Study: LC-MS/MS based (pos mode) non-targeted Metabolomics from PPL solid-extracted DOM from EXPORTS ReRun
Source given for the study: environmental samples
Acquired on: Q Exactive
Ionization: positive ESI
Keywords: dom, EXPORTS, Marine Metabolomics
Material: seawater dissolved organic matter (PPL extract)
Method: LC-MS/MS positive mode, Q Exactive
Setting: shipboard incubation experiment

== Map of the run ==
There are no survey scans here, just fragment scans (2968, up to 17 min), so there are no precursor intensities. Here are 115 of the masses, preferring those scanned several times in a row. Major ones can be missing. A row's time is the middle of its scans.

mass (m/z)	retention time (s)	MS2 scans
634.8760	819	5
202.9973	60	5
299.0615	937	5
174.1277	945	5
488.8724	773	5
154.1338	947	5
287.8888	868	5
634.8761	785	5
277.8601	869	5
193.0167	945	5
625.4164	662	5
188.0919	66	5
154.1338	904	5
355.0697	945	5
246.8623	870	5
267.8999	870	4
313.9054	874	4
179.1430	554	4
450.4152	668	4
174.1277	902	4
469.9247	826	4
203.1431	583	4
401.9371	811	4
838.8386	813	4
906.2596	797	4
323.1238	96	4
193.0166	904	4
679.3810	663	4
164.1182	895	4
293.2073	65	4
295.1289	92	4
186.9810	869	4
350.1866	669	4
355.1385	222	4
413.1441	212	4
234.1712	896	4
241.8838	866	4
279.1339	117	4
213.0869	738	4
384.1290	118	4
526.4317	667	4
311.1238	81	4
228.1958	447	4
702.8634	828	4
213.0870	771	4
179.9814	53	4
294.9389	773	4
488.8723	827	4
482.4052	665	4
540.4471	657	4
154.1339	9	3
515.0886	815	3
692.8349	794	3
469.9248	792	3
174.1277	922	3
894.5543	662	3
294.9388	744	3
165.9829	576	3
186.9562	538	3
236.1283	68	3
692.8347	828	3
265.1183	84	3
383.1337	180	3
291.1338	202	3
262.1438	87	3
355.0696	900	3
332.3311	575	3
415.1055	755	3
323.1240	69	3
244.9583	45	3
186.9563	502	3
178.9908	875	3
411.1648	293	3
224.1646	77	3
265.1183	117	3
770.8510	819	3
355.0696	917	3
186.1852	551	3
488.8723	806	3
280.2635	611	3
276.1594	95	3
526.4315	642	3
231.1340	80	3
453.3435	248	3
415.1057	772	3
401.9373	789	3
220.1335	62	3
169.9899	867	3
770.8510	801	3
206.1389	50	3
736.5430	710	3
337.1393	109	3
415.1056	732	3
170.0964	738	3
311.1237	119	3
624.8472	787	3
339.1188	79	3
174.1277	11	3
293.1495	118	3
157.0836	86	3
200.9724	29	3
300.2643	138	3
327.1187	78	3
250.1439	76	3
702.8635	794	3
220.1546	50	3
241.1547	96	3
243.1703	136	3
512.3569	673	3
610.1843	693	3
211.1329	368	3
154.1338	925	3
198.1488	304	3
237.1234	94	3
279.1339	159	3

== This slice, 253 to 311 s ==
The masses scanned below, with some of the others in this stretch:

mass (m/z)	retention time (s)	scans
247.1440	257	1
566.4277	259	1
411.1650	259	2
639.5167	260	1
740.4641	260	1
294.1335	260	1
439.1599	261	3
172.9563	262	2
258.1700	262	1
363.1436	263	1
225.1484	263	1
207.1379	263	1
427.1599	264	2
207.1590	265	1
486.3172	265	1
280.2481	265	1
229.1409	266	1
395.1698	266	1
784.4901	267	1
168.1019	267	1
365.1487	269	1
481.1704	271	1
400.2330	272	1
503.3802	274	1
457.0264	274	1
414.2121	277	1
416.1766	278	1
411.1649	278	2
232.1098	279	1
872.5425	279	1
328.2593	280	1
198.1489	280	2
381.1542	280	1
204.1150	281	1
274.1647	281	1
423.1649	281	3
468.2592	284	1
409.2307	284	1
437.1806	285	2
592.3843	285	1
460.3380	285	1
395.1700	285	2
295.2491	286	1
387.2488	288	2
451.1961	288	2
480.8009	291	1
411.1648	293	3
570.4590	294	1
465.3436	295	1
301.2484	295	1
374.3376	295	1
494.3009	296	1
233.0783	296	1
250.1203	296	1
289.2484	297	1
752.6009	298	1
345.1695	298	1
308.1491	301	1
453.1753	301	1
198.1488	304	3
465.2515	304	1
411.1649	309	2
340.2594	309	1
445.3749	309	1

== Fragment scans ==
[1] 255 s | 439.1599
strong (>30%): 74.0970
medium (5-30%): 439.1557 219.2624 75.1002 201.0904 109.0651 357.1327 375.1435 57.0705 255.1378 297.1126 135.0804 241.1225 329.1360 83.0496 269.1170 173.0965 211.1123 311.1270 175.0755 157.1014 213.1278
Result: Fragment formulas: 255.1378 C17H19O2+, 109.0651 C7H9O+, 57.0705 C4H9+. Ion formula probably C21H27O10+.

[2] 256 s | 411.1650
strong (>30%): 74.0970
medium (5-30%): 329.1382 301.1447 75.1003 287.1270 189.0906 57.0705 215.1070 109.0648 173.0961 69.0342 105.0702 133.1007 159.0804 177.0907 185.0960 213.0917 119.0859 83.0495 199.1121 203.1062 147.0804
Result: Peaks explained: 301.1447 C18H21O4+, 215.1070 C14H15O2+, 189.0906 C12H13O2+, 57.0705 C4H9+. Likely formula C20H26O9 ([M+H]+, ion C20H27O9+).

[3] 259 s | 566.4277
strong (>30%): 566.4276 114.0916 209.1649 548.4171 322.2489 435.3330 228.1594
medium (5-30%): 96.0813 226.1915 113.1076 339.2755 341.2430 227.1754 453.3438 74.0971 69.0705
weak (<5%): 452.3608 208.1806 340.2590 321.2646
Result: Fragments: 548.4171 C30H54N5O4+, 322.2489 C18H32N3O2+, 209.1649 C12H21N2O+, 114.0916 C6H12NO+. Tentatively O=C1CCCCCNC(=O)CCCCCNC(=O)CCCCCNC(=O)CCCCCNC(=O)CCCCCN1 (C30H55N5O5, [M+H]+).
Ranked candidates for C30H55N5O5 [M+H]+: O=C1CCCCCNC(=O)CCCCCNC(=O)CCCCCNC(=O)CCCCCNC(=O)CCCCCN1 (0.58); none of these (0.42)

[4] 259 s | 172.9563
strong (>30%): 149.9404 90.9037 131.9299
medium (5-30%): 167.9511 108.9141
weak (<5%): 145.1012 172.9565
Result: Likely inorganic or metal-containing ion.

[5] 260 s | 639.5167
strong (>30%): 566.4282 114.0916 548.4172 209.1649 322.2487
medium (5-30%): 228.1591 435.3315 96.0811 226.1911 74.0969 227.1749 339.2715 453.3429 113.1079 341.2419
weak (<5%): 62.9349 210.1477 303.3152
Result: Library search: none. Formula: undetermined. Low-mass fragments fit 114.0916 C6H12NO+, 113.1079 C6H13N2+, 96.0811 C6H10N+, 74.0969 C4H12N+.

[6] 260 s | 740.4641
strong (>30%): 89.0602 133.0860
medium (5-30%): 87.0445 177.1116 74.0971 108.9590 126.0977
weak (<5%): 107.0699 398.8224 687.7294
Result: [M+NH4]+ of C32H66O17, probably HO-PEG16-OH, OCCOCCOCCOCCOCCOCCOCCOCCOCCOCCOCCOCCOCCOCCOCCOCCO. Class: Organooxygen compounds.
Ranked candidates for C32H66O17 [M+NH4]+: HO-PEG16-OH, OCCOCCOCCOCCOCCOCCOCCOCCOCCOCCOCCOCCOCCOCCOCCOCCO (0.83); none of these (0.17)

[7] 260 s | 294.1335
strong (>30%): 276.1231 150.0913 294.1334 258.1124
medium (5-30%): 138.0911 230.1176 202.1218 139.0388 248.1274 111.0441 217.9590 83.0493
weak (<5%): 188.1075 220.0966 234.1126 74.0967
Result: Peaks explained: 276.1231 C15H18NO4+, 258.1124 C15H16NO3+, 150.0913 C9H12NO+, 138.0911 C8H12NO+. Likely formula C15H19NO5 ([M+H]+, ion C15H20NO5+).

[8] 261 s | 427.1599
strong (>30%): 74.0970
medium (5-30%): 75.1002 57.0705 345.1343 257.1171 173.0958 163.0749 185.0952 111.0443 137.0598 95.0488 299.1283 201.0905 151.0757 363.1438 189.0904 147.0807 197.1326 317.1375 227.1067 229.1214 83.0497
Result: Likely formula C20H26O10 ([M+H]+, ion C20H27O10+). Much of the strong signal is not assigned to this ion.

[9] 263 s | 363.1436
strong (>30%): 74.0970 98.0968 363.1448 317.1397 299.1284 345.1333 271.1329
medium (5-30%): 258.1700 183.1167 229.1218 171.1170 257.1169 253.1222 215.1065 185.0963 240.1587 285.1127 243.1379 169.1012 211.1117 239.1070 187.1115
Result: Likely formula C19H22O7 ([M+H]+, ion C19H23O7+).

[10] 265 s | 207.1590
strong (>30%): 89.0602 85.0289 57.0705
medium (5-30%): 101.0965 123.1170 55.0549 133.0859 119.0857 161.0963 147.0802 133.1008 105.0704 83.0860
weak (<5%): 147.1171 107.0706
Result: Peaks explained: 89.0602 C4H9O2+, 85.0289 C4H5O2+. Likely Triethylene glycol monobutyl ether, CCCCOCCOCCOCCO or a close isomer (C10H22O4, [M+H]+).
Ranked candidates for C10H22O4 [M+H]+: Triethylene glycol monobutyl ether, CCCCOCCOCCOCCO (0.49); none of these (0.51)

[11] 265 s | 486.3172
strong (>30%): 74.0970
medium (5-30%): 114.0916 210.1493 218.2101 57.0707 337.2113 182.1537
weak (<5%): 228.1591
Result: Tentatively O=C(O)CCCCCNC(=O)CCCCCNC(=O)CCCCCNC(=O)CCCCC(=O)O (C24H43N3O7, [M+H]+).
Ranked candidates for C24H43N3O7 [M+H]+: O=C(O)CCCCCNC(=O)CCCCCNC(=O)CCCCCNC(=O)CCCCC(=O)O (0.52); O=C(O)CCCCCNC(=O)CCCCC(=O)NCCCCCCNC(=O)CCCCC(=O)O (in silico) (0.03); none of these (0.45)

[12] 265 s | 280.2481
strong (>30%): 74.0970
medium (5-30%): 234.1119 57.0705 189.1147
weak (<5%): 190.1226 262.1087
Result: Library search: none. Formula: undetermined. Low-mass fragments fit 74.0970 C4H12N+, 57.0705 C4H9+.

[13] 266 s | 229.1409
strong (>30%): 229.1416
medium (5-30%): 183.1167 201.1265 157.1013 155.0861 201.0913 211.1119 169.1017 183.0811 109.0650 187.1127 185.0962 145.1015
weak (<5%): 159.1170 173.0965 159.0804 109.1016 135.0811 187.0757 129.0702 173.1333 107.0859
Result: Comes out with scan 10, and the two masses fit one molecule, C10H22O4, as [M+H]+ there and [M+Na]+ here. The ion is then C10H22NaO4+.

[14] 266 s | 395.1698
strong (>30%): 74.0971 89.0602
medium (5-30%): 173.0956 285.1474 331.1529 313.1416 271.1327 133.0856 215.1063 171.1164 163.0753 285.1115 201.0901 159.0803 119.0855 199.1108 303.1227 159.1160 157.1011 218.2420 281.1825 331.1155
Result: Assigned ions: 271.1327 C17H19O3+, 173.0956 C12H13O+, 89.0602 C4H9O2+. Likely formula C20H26O8 ([M+H]+, ion C20H27O8+).

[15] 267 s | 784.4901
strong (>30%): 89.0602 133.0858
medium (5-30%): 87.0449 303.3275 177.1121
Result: [M+NH4]+ of C34H70O18, probably HO-PEG17-OH, OCCOCCOCCOCCOCCOCCOCCOCCOCCOCCOCCOCCOCCOCCOCCOCCOCCO. Class: Organooxygen compounds.
Ranked candidates for C34H70O18 [M+NH4]+: HO-PEG17-OH, OCCOCCOCCOCCOCCOCCOCCOCCOCCOCCOCCOCCOCCOCCOCCOCCOCCO (0.86); none of these (0.14)

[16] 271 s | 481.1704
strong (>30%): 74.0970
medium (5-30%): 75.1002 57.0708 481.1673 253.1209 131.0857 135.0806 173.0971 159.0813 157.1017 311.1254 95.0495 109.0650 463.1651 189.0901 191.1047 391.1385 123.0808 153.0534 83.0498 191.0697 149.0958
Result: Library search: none. Formula: undetermined. Low-mass fragments fit 157.1017 C12H13+, 135.0806 C9H11O+, 131.0857 C10H11+, 95.0495 C6H7O+, 74.0970 C4H12N+.

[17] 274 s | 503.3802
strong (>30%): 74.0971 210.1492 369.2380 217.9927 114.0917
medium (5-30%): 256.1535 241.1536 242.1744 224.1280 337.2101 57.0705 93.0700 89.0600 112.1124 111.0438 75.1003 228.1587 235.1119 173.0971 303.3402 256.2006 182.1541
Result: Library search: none. Formula: undetermined. Low-mass fragments fit 114.0917 C6H12NO+, 112.1124 C7H14N+, 93.0700 C7H9+, 89.0600 C4H9O2+, 74.0971 C4H12N+.

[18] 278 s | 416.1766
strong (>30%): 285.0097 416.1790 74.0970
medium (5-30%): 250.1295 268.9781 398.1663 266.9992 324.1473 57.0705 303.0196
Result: Likely siloxane background ion.

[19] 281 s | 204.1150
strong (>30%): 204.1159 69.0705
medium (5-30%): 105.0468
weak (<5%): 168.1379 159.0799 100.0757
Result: Assigned product ions: 168.1379 C10H18NO+, 105.0468 C5H10Cl+, 69.0705 C5H9+. Ion formula probably C10H19ClNO+. Possibly formed in the source.

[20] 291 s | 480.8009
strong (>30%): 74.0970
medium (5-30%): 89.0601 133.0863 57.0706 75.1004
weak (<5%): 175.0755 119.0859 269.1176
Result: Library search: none. Formula: undetermined. Low-mass fragments fit 133.0863 C6H13O3+, 89.0601 C4H9O2+, 74.0970 C4H12N+. Often a marker: 89.0601 (polyethylene glycol unit); isomers are possible.

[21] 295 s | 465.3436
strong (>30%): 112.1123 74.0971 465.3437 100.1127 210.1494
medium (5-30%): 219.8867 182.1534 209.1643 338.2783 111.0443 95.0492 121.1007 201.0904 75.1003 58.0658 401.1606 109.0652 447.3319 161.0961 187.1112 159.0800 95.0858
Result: Ion formula C25H45N4O4+; adduct and structure open. A better scan would help confirm this.

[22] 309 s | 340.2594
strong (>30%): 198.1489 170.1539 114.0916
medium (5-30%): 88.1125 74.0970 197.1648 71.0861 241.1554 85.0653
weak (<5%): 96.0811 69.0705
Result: Peaks explained: 198.1489 C11H20NO2+, 170.1539 C10H20NO+, 114.0916 C6H12NO+, 88.1125 C5H14N+. Ion formula probably C18H34N3O3+.

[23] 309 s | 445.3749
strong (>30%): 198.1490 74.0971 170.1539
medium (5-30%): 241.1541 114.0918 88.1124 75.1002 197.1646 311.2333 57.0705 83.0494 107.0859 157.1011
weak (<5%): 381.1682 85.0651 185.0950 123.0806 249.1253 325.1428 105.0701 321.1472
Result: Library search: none. Formula: undetermined. Low-mass fragments fit 170.1539 C10H20NO+, 114.0918 C6H12NO+, 88.1124 C5H14N+, 74.0971 C4H12N+, 57.0705 C4H9+.

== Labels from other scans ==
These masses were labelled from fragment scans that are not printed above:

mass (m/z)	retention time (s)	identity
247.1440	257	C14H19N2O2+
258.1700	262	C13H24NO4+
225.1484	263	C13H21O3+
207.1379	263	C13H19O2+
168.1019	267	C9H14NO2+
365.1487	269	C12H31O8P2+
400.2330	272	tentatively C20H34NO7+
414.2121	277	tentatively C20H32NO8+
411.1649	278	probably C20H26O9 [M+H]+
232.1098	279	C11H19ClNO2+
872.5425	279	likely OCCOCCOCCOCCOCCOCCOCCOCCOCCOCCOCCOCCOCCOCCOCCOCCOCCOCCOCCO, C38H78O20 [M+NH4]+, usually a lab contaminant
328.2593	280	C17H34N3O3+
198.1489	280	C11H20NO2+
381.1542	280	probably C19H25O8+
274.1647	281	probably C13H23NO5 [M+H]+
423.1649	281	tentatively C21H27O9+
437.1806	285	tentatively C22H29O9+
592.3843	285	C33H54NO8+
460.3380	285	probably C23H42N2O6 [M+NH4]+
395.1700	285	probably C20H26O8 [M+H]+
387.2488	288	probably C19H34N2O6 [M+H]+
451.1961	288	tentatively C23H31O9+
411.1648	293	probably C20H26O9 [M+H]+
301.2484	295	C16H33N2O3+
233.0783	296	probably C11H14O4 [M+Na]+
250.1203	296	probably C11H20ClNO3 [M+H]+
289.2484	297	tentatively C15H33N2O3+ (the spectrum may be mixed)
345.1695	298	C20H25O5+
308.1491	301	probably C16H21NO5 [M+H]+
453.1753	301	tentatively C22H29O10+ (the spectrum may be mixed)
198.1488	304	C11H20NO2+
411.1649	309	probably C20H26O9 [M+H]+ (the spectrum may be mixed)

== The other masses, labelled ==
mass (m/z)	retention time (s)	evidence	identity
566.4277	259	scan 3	tentatively O=C1CCCCCNC(=O)CCCCCNC(=O)CCCCCNC(=O)CCCCCNC(=O)CCCCCN1, C30H55N5O5 [M+H]+, usually a lab contaminant
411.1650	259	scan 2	probably C20H26O9 [M+H]+
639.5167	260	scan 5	not assigned
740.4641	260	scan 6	likely HO-PEG16-OH, C32H66O17 [M+NH4]+, usually a lab contaminant
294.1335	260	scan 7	probably C15H19NO5 [M+H]+
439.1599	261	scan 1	tentatively C21H27O10+
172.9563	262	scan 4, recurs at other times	probably an inorganic or metal-containing ion (perhaps background, or a peak's tail)
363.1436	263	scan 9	probably C19H22O7 [M+H]+
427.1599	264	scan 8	probably C20H26O10 [M+H]+ (the spectrum may be mixed)
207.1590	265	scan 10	likely Triethylene glycol monobutyl ether or an isomer, C10H22O4 [M+H]+, usually a lab contaminant
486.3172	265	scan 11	tentatively O=C(O)CCCCCNC(=O)CCCCCNC(=O)CCCCCNC(=O)CCCCC(=O)O, C24H43N3O7 [M+H]+, usually a lab contaminant
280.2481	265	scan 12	not assigned
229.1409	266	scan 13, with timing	probably [M+Na]+ of the molecule that gives 207.1590 (likely Triethylene glycol monobutyl ether or an isomer), usually a lab contaminant
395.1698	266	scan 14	probably C20H26O8 [M+H]+
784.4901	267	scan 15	likely HO-PEG17-OH, C34H70O18 [M+NH4]+, usually a lab contaminant
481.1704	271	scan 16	not assigned
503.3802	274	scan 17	not assigned
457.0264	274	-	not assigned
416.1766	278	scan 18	probably a siloxane background ion
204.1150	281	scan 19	tentatively C10H19ClNO+
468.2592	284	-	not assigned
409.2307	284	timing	probably [M+Na]+ of the molecule that gives 387.2488 (C19H34N2O6)
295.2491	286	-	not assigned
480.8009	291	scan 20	not assigned
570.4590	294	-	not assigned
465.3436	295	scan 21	probably C25H45N4O4+
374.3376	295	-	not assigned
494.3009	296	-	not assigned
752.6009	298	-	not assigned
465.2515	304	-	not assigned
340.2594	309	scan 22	tentatively C18H34N3O3+
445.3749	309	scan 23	not assigned

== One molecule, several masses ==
- At 265 s, 2 masses probably come from one molecule, likely Triethylene glycol monobutyl ether or an isomer (C10H22O4), usually a lab contaminant: 207.1590 [M+H]+ and 229.1409 [M+Na]+.
- At 288 s, 2 masses probably come from one molecule, C19H34N2O6: 387.2488 [M+H]+ and 409.2307 [M+Na]+.